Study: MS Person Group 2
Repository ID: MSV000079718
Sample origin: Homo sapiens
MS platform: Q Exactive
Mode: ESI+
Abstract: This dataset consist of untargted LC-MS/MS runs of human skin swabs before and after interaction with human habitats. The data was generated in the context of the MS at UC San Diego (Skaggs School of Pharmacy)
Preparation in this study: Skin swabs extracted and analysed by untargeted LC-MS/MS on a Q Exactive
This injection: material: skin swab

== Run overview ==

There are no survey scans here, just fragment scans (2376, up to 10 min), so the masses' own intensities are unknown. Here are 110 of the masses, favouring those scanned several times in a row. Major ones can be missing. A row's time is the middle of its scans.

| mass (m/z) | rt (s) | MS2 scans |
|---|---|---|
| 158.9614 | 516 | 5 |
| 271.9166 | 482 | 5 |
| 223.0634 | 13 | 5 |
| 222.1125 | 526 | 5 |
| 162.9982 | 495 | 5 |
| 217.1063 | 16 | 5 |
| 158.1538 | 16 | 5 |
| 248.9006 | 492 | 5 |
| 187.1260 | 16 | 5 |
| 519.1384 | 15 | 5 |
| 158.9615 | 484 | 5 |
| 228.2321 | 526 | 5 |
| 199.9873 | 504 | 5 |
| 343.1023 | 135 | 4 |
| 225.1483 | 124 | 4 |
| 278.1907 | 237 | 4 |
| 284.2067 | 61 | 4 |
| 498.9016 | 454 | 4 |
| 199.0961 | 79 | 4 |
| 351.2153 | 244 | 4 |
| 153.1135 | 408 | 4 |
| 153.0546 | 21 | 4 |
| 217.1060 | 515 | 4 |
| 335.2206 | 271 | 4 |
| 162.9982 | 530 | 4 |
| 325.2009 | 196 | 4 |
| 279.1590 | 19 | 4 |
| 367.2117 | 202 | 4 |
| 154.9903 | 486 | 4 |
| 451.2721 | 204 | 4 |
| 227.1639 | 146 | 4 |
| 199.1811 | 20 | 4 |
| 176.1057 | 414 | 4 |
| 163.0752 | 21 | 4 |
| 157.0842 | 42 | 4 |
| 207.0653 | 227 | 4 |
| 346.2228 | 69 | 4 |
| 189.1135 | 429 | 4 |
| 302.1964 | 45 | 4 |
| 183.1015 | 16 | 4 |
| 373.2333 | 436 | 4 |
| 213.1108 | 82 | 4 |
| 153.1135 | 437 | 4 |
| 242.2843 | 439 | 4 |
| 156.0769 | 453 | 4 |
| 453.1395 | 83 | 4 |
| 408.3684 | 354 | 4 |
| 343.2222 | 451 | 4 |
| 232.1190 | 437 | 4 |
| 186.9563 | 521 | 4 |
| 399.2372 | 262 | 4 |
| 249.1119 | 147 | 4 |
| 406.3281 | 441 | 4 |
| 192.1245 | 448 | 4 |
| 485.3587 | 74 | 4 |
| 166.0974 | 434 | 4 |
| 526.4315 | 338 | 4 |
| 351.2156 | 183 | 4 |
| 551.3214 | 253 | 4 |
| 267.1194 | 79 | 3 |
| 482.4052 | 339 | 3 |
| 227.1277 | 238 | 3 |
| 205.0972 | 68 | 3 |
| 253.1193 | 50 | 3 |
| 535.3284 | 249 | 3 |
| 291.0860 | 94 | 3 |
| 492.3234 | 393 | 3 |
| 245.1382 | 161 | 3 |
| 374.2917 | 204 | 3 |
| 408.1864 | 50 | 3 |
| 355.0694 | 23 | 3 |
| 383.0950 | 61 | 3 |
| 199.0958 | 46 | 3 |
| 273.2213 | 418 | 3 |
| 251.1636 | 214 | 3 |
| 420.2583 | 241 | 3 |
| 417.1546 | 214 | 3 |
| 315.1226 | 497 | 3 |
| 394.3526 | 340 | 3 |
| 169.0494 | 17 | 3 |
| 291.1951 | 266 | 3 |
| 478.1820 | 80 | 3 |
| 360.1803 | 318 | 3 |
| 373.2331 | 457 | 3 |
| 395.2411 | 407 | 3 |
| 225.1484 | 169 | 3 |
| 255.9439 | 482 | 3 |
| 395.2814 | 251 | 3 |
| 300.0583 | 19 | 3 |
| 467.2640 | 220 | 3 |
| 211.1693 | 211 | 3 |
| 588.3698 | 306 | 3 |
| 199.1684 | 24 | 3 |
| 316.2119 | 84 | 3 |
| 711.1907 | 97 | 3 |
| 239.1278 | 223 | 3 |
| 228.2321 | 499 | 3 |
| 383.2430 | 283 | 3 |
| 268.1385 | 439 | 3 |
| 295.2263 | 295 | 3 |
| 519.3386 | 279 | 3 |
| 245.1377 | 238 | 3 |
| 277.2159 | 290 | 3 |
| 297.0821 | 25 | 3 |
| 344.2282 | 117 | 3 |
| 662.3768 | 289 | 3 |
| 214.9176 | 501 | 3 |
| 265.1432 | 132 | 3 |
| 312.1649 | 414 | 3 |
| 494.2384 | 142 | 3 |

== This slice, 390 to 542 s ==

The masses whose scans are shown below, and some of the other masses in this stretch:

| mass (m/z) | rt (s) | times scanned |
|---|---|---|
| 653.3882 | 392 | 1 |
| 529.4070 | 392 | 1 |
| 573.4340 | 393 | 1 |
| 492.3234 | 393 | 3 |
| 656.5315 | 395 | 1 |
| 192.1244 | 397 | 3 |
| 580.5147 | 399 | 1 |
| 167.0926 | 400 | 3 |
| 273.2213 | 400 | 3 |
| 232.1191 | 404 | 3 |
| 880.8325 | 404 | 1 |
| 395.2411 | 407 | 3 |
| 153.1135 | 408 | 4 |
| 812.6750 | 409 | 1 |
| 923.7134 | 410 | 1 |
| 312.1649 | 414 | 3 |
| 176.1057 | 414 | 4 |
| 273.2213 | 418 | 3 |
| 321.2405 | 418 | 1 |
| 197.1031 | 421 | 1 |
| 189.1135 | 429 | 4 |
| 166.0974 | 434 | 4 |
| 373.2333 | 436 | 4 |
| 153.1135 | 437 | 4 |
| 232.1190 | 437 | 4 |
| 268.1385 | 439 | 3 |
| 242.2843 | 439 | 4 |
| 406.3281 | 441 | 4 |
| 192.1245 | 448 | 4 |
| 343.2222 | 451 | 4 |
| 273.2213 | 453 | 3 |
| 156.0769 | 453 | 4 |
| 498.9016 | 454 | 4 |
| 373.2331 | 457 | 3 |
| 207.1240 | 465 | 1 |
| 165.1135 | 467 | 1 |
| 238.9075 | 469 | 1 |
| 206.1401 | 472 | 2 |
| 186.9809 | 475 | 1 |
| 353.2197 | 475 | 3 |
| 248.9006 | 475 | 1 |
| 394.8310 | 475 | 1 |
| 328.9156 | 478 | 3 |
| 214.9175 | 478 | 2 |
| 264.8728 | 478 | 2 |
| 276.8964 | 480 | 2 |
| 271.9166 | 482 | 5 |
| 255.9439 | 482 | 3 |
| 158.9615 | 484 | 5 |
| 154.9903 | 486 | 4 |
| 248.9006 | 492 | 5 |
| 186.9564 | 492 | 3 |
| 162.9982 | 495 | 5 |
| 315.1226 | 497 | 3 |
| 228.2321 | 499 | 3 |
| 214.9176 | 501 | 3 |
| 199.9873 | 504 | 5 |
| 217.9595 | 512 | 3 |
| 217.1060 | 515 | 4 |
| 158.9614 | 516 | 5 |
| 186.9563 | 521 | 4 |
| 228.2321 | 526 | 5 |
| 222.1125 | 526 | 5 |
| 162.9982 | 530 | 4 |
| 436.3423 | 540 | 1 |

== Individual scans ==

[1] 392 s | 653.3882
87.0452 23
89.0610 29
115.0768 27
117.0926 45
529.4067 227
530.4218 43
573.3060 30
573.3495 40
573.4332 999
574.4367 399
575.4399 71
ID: [M+Na]+ of C30H62O11S; probably CCCCCCCCCCCCCCCCOCCOCCOCCOCCOCCOCCOCCOS(=O)(=O)O or a near isomer.
Peak formulas, by exact mass: 529.4067 C28H58NaO7+ (loss of C2H4O4S); 573.4332 C30H62NaO8+ (loss of SO3)

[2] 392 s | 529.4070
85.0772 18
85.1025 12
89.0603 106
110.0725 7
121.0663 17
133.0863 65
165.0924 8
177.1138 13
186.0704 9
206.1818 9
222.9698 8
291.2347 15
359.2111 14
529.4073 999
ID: Tentatively CCCCCCCCCCCCCCCCOCCOCCOCCOCCOCCOCCO or a related isomer (C28H58O7, [M+Na]+). Likely class: Organooxygen compounds. Another ion of the same compound would help confirm this.

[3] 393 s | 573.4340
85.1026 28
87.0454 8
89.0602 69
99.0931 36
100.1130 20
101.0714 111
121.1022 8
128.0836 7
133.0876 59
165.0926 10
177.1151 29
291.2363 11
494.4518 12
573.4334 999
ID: Composition C30H62NaO8+; not identified further. Another ion of the same compound would help confirm this.

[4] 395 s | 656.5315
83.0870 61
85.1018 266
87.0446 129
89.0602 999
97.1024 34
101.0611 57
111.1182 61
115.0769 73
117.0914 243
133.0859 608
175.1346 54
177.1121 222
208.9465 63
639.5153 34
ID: Composition C34H74NO10+; not identified further.
Peak formulas, by exact mass: 85.1018 C6H13+; 87.0446 C4H7O2+; 117.0914 C6H13O2+

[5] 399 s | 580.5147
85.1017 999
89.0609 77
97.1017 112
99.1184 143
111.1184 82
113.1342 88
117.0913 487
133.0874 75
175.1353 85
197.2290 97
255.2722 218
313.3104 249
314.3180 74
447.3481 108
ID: Fragments with one fitting formula: 117.0913 C6H13O2+, 97.1017 C7H13+, 85.1017 C6H13+.

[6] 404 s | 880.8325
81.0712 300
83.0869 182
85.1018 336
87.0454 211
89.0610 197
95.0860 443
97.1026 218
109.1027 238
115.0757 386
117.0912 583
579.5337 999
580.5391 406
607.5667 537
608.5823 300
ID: Lipid: TG 52:0 (C55H106O6, [M+NH4]+).
Peak formulas, by exact mass: 85.1018 C6H13+; 95.0860 C7H11+; 115.0757 C6H11O2+; 117.0912 C6H13O2+; 579.5337 C37H71O4+; 607.5667 C39H75O4+

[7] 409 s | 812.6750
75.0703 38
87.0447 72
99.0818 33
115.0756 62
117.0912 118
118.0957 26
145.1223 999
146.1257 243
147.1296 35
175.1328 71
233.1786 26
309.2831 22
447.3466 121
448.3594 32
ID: Fragments with one fitting formula: 145.1223 C8H17O2+, 117.0912 C6H13O2+, 115.0756 C6H11O2+, 87.0447 C4H7O2+.

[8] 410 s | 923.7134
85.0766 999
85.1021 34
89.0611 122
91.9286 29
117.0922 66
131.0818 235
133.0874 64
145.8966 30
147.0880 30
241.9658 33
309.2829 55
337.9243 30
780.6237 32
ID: Fragments with one fitting formula: 131.0818 C5H11N2O2+, 85.0766 C4H9N2+.

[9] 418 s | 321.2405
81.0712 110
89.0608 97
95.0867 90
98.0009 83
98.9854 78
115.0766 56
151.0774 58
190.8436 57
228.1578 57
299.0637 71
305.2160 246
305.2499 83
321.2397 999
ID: Ion formula probably C18H34NaO3+. The call may need more than this one scan.

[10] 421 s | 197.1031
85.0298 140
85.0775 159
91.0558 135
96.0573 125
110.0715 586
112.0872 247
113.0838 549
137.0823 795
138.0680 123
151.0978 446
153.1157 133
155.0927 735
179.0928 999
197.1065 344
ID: Likely formula C8H12N4O2 ([M+H]+, ion C8H13N4O2+).
Peak formulas, by exact mass: 110.0715 C5H8N3+ (loss of C3H5NO2); 112.0872 C5H10N3+ (loss of C3H3NO2); 137.0823 C6H9N4+ (loss of C2H4O2); 151.0978 C7H11N4+ (loss of CH2O2); 155.0927 C6H11N4O+ (loss of C2H2O); 179.0928 C8H11N4O+ (loss of H2O)

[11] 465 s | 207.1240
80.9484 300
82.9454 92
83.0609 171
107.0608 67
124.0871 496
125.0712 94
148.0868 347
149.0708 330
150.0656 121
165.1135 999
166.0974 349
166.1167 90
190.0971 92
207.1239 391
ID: Composition C10H15N4O+; not identified further.
Peak formulas, by exact mass: 83.0609 C4H7N2+ (loss of C6H8N2O); 107.0608 C6H7N2+ (loss of C4H8N2O); 124.0871 C6H10N3+ (loss of C4H5NO); 125.0712 C6H9N2O+ (loss of C4H6N2); 148.0868 C8H10N3+ (loss of C2H5NO); 149.0708 C8H9N2O+ (loss of C2H6N2); 150.0656 C7H8N3O+ (loss of C3H7N); 165.1135 C8H13N4+ (loss of C2H2O); 166.0974 C8H12N3O+ (loss of C2H3N); 190.0971 C10H12N3O+ (loss of NH3); 207.1239 precursor

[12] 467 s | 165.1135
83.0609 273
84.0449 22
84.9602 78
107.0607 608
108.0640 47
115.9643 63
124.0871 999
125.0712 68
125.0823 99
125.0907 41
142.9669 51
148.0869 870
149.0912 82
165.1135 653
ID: Composition C8H13N4+; not identified further.
Peak formulas, by exact mass: 83.0609 C4H7N2+ (loss of C4H6N2); 107.0607 C6H7N2+ (loss of C2H6N2); 124.0871 C6H10N3+ (loss of C2H3N); 125.0823 C5H9N4+ (loss of C3H4); 148.0869 C8H10N3+ (loss of NH3); 165.1135 precursor

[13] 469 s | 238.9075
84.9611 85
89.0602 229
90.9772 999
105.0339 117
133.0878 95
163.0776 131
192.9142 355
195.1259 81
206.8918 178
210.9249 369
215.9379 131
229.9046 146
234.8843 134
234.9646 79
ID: Likely inorganic or metal-containing ion.

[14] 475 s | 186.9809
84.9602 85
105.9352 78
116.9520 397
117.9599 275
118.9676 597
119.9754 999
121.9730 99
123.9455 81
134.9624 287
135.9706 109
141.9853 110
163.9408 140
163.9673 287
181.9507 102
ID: Likely inorganic or metal-containing ion.

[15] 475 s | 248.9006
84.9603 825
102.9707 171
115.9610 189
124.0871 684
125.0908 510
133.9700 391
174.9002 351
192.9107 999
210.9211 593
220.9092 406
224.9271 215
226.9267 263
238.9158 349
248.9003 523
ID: Likely inorganic or metal-containing ion.

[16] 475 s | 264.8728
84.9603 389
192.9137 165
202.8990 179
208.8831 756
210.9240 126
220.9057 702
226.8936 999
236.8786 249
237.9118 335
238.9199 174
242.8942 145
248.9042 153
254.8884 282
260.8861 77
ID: Likely inorganic or metal-containing ion.

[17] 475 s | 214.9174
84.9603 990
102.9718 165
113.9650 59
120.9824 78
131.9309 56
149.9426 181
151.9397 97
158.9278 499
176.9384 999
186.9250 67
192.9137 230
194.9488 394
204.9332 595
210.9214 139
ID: Likely inorganic or metal-containing ion.

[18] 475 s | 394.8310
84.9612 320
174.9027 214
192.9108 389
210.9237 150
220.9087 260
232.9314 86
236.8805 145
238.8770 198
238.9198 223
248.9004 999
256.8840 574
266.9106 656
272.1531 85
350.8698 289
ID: Likely inorganic or metal-containing ion.

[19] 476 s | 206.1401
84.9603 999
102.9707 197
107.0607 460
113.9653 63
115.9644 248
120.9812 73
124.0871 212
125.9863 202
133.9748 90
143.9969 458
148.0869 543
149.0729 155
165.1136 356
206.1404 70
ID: Composition C10H16N5+; not identified further. This scan alone may not settle the call. Some main peaks are unassigned, so the spectrum may be mixed.

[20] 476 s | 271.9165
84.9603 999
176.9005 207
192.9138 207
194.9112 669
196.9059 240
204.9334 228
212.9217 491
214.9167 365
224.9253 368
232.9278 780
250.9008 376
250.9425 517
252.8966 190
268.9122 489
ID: Likely inorganic or metal-containing ion.

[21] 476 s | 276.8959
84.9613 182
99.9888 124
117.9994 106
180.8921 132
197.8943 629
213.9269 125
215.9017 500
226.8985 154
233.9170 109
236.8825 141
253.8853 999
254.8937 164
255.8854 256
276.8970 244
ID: Likely inorganic or metal-containing ion.

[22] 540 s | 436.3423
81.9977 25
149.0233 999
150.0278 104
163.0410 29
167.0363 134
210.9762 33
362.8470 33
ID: Likely formula C26H42O4 ([M+NH4]+, ion C26H46NO4+). Likely class: Benzene and substituted derivatives.
Ranked candidates for C26H42O4 [M+NH4]+: Dinonyl phthalate, CCCCCCCCCOC(=O)c1ccccc1C(=O)OCCCCCCCCC, p=0.10; dinonan-2-yl benzene-1,3-dicarboxylate, CCCCCCCC(C)OC(=O)c1cccc(C(=O)OC(C)CCCCCCC)c1, p=0.03; Di(2,6-dimethyl-4-heptyl) phthalate, CC(C)CC(CC(C)C)OC(=O)c1ccccc1C(=O)OC(CC(C)C)CC(C)C, p=0.03; other, p=0.84
Peak formulas, by exact mass: 149.0233 C8H5O3+

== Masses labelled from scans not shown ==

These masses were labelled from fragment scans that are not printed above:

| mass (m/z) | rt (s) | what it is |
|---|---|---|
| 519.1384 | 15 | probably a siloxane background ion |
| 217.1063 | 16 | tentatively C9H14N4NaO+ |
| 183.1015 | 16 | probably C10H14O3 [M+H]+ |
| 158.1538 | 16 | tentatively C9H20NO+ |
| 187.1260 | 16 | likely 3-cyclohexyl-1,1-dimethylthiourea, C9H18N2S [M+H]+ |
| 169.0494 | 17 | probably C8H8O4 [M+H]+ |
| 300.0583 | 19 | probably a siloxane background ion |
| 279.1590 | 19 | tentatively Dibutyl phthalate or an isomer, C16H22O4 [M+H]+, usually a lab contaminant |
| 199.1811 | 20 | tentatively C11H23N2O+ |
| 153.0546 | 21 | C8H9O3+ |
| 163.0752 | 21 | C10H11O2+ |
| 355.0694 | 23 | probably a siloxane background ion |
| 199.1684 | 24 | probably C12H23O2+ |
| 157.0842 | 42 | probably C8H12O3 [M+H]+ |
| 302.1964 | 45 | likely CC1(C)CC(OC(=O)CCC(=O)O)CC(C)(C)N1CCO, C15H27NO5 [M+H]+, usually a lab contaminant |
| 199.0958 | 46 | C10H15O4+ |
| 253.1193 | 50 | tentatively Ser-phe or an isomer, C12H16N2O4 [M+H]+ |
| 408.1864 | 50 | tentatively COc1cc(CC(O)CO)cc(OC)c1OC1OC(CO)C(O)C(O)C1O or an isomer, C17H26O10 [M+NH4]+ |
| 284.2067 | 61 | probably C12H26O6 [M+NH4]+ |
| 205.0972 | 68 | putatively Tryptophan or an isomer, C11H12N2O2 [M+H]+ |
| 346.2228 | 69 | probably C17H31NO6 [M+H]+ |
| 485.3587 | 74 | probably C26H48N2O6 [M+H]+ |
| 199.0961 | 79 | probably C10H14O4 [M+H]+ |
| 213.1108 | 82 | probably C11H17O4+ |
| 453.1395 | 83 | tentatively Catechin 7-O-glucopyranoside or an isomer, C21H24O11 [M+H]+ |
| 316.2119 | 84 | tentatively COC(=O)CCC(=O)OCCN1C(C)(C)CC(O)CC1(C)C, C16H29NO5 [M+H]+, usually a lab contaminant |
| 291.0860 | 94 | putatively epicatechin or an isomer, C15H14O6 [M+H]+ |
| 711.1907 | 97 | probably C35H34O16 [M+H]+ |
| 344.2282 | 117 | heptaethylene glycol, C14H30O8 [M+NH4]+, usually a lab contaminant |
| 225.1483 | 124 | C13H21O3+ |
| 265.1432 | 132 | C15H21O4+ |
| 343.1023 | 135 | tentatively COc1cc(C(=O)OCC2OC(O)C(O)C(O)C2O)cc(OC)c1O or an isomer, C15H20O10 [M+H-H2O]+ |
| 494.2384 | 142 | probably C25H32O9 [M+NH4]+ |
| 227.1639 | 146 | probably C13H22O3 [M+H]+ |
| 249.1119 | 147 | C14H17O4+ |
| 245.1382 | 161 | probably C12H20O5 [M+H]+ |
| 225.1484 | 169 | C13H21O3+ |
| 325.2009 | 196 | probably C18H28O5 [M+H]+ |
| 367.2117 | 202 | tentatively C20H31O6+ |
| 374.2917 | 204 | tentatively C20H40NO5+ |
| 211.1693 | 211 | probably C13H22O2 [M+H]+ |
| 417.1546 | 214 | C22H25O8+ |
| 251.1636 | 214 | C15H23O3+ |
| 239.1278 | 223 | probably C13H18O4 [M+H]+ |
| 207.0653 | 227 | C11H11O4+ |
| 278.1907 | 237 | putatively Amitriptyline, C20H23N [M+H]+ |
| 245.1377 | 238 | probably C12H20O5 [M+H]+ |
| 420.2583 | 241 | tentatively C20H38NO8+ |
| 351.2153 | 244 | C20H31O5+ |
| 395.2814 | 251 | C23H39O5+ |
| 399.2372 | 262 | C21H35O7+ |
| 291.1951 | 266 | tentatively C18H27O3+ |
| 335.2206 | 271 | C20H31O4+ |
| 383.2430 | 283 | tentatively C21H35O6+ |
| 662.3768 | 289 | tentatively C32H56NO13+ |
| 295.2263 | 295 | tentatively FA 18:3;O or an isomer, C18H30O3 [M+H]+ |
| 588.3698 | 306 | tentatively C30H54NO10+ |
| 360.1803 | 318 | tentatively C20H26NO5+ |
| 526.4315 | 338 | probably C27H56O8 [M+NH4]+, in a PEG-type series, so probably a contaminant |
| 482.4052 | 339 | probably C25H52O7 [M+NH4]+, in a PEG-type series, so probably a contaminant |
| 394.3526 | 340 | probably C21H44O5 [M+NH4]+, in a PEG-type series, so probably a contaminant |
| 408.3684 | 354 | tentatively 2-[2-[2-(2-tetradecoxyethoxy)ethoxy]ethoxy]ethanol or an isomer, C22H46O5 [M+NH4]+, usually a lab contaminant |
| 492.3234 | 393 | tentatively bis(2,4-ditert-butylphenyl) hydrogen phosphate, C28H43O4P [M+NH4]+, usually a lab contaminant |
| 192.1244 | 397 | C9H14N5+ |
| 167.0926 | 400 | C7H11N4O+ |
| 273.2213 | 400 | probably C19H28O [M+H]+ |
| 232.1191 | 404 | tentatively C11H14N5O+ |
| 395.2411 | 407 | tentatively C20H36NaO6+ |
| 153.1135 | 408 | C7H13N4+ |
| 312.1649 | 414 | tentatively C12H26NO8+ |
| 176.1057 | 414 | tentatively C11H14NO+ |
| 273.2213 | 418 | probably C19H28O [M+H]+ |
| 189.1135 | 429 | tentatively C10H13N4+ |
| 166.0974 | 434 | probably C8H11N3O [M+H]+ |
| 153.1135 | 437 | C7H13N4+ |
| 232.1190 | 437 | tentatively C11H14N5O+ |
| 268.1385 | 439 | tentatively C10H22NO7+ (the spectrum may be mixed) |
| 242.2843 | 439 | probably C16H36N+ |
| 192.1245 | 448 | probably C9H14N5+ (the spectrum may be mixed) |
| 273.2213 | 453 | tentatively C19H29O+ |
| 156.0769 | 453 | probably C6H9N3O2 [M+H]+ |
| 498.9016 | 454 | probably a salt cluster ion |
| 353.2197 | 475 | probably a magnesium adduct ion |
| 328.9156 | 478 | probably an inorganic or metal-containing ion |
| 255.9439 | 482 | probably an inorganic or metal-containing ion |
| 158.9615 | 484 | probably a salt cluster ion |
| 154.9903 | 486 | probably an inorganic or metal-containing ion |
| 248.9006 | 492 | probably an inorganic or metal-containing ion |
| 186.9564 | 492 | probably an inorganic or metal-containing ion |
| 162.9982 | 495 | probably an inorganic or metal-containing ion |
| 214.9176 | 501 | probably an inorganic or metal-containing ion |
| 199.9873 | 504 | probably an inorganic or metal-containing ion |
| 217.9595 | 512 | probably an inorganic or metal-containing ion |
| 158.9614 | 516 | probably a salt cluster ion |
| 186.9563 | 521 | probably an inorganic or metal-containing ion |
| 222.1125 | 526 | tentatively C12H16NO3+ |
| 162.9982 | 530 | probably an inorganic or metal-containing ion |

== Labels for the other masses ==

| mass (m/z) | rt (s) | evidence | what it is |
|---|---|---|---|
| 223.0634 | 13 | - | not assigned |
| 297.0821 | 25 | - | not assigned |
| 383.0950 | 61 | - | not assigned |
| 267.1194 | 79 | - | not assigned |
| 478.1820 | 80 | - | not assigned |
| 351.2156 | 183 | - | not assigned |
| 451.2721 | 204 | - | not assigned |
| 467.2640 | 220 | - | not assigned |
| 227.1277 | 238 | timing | probably [M+H-H2O]+ of the molecule that gives 245.1377 (C12H20O5) |
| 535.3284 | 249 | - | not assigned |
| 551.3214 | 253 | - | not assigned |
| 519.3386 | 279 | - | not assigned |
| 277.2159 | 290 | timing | probably [M+H-H2O]+ of the molecule that gives 295.2263 (tentatively FA 18:3;O or an isomer) |
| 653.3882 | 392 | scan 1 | likely CCCCCCCCCCCCCCCCOCCOCCOCCOCCOCCOCCOCCOS(=O)(=O)O or an isomer, C30H62O11S [M+Na]+, usually a lab contaminant |
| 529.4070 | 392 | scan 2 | tentatively CCCCCCCCCCCCCCCCOCCOCCOCCOCCOCCOCCO or an isomer, C28H58O7 [M+Na]+, usually a lab contaminant |
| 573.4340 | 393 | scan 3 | probably C30H62NaO8+ |
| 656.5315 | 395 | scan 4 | C34H74NO10+ |
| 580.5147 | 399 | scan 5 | not assigned |
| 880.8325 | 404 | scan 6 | TG 52:0, C55H106O6 [M+NH4]+ |
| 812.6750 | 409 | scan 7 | not assigned |
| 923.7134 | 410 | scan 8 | not assigned |
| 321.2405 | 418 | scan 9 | tentatively C18H34NaO3+ |
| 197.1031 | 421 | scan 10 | probably C8H12N4O2 [M+H]+ |
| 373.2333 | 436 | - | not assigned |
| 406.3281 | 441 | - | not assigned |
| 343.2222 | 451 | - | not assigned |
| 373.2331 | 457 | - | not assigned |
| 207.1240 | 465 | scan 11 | C10H15N4O+ |
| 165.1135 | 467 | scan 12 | C8H13N4+ |
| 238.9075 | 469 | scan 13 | probably an inorganic or metal-containing ion |
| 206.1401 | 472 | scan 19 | probably C10H16N5+ (the spectrum may be mixed) |
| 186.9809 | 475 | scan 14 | probably an inorganic or metal-containing ion |
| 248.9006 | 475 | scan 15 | probably an inorganic or metal-containing ion |
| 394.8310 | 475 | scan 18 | probably an inorganic or metal-containing ion |
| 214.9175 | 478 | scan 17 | probably an inorganic or metal-containing ion |
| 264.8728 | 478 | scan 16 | probably an inorganic or metal-containing ion |
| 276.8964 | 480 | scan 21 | probably an inorganic or metal-containing ion |
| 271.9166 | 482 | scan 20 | probably an inorganic or metal-containing ion |
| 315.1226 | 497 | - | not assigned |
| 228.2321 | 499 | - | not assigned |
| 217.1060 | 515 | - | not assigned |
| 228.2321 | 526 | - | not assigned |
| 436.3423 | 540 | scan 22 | probably C26H42O4 [M+NH4]+ |

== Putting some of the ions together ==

- At 238 s, 2 masses probably come from one molecule, C12H20O5: 245.1377 [M+H]+ and 227.1277 [M+H-H2O]+.
- At 295 s, 2 masses probably come from one molecule, tentatively FA 18:3;O or an isomer (C18H30O3): 295.2263 [M+H]+ and 277.2159 [M+H-H2O]+.